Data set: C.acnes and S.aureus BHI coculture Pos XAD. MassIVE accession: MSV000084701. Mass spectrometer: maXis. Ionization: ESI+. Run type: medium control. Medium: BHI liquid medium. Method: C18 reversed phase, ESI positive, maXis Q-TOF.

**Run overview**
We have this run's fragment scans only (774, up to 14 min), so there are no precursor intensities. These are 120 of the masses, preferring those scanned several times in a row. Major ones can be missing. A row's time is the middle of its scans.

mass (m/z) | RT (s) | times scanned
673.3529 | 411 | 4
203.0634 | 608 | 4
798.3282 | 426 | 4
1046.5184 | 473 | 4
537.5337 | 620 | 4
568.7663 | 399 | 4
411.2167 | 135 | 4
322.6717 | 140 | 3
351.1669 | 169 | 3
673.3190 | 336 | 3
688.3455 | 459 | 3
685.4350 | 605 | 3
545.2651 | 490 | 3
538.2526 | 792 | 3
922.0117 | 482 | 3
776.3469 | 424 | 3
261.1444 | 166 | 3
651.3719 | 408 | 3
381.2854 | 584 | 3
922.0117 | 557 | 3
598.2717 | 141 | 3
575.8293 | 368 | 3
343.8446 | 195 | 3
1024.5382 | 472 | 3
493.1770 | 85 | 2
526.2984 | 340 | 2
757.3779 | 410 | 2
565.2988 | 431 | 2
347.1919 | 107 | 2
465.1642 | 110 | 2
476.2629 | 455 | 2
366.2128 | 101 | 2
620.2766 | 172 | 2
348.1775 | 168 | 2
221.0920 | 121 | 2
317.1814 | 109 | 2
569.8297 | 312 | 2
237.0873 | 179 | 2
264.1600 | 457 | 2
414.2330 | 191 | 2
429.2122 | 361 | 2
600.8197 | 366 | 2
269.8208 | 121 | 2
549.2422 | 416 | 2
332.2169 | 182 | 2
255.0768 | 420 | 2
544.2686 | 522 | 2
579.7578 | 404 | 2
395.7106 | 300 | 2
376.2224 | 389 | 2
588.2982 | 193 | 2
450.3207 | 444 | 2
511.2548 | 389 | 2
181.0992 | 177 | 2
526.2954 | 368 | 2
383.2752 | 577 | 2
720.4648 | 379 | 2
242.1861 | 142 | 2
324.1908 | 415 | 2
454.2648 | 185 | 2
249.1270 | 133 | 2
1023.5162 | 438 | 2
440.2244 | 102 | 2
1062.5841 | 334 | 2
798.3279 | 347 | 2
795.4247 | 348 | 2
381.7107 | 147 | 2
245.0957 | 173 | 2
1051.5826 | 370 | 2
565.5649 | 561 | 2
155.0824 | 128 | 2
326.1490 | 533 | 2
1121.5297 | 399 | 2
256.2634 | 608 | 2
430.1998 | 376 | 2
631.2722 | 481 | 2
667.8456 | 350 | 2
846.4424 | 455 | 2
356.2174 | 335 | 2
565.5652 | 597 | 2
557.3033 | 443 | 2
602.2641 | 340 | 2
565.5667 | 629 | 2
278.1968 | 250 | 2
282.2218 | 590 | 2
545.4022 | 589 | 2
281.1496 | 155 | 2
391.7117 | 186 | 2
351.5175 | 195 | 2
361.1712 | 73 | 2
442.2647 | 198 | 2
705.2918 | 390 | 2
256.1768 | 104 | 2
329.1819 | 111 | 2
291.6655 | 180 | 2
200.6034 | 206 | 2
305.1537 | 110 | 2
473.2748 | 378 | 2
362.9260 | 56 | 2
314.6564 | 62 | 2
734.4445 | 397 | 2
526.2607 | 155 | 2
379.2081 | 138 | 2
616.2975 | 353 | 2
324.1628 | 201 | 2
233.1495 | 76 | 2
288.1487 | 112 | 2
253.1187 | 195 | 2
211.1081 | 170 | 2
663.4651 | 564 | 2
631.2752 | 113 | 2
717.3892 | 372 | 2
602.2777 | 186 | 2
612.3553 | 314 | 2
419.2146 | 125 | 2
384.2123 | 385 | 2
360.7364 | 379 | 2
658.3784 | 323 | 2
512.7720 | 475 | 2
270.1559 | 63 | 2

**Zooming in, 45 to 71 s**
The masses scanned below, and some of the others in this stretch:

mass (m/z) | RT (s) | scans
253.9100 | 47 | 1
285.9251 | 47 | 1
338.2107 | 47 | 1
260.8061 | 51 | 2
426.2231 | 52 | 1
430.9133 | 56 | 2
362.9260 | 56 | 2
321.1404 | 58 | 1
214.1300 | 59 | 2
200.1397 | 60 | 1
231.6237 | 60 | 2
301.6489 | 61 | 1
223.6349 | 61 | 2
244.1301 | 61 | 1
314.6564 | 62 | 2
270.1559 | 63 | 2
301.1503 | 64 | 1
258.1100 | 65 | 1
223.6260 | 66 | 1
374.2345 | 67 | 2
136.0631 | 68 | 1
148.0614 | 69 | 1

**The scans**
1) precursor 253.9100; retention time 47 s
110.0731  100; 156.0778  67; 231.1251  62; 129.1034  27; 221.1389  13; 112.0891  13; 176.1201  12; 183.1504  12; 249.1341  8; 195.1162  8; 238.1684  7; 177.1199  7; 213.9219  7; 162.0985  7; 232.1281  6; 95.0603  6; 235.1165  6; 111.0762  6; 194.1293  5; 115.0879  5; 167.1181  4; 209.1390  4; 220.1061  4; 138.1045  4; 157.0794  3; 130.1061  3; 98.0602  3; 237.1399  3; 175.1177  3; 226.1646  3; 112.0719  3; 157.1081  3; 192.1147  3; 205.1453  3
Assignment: Formula: undetermined. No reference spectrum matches.

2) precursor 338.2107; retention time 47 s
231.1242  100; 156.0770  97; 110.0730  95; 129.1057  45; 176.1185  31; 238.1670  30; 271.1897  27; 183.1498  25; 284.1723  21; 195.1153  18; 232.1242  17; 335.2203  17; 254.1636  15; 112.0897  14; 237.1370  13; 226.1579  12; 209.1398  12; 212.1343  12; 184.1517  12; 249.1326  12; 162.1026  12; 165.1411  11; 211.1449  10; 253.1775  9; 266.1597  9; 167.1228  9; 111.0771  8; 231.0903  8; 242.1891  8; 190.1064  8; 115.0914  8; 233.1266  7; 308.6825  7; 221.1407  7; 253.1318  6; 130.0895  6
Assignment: Low-mass fragments fit 162.1026 C9H12N3+. Formula: undetermined. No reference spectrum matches.

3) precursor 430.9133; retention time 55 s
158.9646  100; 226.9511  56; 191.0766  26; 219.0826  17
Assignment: Likely salt cluster ion.

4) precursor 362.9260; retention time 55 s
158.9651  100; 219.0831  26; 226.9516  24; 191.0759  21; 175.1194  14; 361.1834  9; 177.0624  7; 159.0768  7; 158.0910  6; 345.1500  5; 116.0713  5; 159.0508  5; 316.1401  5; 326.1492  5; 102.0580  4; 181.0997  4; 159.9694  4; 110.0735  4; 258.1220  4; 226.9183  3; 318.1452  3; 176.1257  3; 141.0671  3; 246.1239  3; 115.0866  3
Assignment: Likely salt cluster ion.

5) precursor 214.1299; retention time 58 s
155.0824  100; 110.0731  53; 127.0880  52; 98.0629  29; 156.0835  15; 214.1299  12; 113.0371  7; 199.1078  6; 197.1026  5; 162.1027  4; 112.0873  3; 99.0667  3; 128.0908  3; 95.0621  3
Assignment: Ion formula probably C8H16N5O2+. This spectrum alone may not be enough to confirm it.
Ranked candidates for C8H15N5O2 [M+H]+: 2-[3-[(2S)-3,6-dioxopiperazin-2-yl]propyl]guanidine, NC(N)=NCCCC1NC(=O)CNC1=O (34%); something else (66%)
Annotated peaks: 155.0824 C7H11N2O2+ loss of CH5N3; 214.1299 C8H16N5O2+ (precursor)

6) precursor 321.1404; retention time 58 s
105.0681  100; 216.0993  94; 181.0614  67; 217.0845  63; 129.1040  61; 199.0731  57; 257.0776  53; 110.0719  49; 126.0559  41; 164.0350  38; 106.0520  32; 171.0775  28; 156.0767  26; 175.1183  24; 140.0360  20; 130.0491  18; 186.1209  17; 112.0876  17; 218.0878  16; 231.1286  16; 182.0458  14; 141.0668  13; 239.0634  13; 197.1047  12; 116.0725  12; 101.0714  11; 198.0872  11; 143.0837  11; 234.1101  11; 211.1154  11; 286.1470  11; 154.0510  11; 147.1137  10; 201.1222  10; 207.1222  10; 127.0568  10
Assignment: The ion is C11H21N4O7+. Likely class: Polypeptides.
Annotated peaks: 101.0714 C4H9N2O+; 106.0520 C6H6N2+•; 110.0719 C5H8N3+; 112.0876 C5H10N3+; 126.0559 C6H8NO2+; 141.0668 C6H9N2O2+; 147.1137 C6H15N2O2+; 154.0510 C7H8NO3+; 156.0767 C6H10N3O2+; 164.0350 C8H6NO3+; 171.0775 C7H11N2O3+; 181.0614 C8H9N2O3+; 182.0458 C8H8NO4+; 197.1047 C8H13N4O2+; 198.0872 C8H12N3O3+; 216.0993 C8H14N3O4+; 239.0634 C5H11N4O7+ loss of C6H10; 257.0776 C10H13N2O6+

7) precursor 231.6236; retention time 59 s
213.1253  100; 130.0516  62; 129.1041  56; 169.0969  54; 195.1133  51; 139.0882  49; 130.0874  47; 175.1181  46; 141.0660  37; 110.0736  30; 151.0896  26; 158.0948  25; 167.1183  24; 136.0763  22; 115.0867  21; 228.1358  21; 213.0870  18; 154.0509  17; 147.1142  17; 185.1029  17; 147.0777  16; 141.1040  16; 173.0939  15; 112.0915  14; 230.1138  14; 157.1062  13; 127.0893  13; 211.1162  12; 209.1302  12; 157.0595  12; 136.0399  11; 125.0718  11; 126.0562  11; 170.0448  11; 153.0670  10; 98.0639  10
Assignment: Formula: undetermined. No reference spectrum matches.

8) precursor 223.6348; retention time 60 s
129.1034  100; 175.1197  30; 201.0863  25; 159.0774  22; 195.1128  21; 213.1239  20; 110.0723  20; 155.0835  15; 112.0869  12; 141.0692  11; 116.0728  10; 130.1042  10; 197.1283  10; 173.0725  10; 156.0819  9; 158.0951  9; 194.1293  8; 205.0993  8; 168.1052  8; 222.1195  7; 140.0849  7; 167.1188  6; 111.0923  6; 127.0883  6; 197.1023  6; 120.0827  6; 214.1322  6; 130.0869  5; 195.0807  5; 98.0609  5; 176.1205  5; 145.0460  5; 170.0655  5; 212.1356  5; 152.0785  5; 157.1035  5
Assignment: Formula: undetermined. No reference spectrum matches.

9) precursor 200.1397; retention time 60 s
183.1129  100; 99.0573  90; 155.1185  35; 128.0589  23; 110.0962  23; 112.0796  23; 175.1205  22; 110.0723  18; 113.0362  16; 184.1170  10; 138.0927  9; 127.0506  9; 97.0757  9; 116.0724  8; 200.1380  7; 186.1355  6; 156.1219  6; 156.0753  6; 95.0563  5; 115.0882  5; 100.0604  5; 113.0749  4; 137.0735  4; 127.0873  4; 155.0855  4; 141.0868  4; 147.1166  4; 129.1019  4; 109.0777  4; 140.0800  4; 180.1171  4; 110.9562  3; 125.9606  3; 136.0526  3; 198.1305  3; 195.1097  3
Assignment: Ion formula probably C9H18N3O2+. This spectrum alone may not be enough to confirm it.
Ranked candidates for C9H17N3O2 [M+H]+: 3-(4-aminobutyl)-6-methylpiperazine-2,5-dione, CC1NC(=O)C(CCCCN)NC1=O (25%); something else (75%)
Annotated peaks: 97.0757 C5H9N2+; 110.0723 C5H8N3+ loss of C4H10O2; 110.0962 C7H12N+ loss of C2H6N2O2; 127.0506 C5H7N2O2+ loss of C4H11N; 127.0873 C6H11N2O+ loss of C3H7NO; 138.0927 C8H12NO+ loss of CH6N2O; 155.1185 C8H15N2O+ loss of CH3NO; 183.1129 C9H15N2O2+ loss of NH3; 200.1380 C9H18N3O2+ (precursor)

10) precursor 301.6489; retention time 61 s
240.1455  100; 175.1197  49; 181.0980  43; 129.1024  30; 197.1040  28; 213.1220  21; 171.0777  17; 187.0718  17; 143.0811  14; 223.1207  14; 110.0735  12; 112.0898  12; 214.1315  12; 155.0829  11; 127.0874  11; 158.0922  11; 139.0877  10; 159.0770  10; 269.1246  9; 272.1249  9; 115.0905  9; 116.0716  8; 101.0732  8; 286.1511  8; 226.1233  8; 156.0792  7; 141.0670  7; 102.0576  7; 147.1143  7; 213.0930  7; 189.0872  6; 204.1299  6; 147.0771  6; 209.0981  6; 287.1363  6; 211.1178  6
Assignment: Formula: undetermined. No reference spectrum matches.

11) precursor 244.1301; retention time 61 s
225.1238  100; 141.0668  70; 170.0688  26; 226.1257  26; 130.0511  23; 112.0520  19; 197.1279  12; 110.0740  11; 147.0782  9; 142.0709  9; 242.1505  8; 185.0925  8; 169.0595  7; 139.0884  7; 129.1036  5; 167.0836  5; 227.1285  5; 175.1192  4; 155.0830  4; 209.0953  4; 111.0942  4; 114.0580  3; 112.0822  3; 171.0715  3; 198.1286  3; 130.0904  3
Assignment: Ion formula probably C10H18N3O4+.

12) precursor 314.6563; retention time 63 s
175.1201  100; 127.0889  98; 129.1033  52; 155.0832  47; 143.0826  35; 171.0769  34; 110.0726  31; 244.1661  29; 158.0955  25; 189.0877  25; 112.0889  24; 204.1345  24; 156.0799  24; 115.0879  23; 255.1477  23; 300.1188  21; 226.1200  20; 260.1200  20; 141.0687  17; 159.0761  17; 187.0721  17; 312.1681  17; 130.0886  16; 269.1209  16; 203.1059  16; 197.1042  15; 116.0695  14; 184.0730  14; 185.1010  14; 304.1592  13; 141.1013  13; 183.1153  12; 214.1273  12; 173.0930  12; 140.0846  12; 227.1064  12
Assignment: Formula: undetermined. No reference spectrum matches.

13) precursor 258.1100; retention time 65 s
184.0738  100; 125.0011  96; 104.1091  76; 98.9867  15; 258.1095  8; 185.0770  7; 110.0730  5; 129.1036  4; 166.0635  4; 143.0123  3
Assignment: Ion formula probably C8H21NO6P+. This spectrum alone may not be enough to confirm it.
Annotated peaks: 125.0011 C2H6O4P+; 184.0738 C5H15NO4P+ loss of C3H6O2; 258.1095 C8H21NO6P+ (precursor)

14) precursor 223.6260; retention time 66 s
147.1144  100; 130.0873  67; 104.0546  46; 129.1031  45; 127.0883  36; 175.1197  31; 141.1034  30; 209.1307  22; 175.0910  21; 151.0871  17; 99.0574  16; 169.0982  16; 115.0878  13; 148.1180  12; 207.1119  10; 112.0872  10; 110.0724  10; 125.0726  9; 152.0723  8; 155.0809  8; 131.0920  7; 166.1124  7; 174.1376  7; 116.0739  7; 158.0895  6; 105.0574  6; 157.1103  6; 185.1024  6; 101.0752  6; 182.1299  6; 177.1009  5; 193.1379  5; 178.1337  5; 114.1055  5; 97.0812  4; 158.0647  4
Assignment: Formula: undetermined. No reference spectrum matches.

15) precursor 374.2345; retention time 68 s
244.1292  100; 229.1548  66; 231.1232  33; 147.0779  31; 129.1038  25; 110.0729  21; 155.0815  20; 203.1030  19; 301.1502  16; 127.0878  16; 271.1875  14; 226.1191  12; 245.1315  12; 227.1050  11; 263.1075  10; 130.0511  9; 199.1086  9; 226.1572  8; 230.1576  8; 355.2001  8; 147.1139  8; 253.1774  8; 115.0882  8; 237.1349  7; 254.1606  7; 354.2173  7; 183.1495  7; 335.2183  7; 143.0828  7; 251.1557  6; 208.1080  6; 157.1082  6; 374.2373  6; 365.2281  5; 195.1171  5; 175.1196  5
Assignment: Ion formula probably C22H32NO4+. Much of the strong signal is not assigned to this ion.

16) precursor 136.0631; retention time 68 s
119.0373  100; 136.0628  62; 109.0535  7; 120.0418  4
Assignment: Precursor loses NH3 to 119.0373. Candidate ion formulas, none certain: C4H11ClN3+, score 0.37. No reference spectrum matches.

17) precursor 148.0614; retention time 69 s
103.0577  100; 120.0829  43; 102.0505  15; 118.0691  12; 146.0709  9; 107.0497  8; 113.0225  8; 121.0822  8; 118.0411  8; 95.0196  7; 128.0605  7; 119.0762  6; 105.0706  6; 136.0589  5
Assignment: Formula: undetermined. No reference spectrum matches.

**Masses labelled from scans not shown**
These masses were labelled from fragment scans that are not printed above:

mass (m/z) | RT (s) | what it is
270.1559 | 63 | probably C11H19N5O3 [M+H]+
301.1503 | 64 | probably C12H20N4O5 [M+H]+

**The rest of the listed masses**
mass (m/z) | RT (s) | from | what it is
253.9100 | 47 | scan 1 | unknown
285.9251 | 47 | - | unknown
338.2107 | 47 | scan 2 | unknown
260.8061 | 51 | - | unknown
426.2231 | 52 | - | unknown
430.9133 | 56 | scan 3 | probably a salt cluster ion
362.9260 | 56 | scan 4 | probably a salt cluster ion
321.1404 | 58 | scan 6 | C11H21N4O7+
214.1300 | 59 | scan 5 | tentatively C8H16N5O2+
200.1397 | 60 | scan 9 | tentatively C9H18N3O2+
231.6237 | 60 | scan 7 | unknown
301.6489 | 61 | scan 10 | unknown
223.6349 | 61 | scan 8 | unknown
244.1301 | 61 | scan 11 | tentatively C10H18N3O4+
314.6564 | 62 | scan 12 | unknown
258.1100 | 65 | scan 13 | tentatively C8H21NO6P+
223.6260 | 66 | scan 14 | unknown
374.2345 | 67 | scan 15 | tentatively C22H32NO4+ (the spectrum may be mixed)
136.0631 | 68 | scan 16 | unknown
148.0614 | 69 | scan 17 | unknown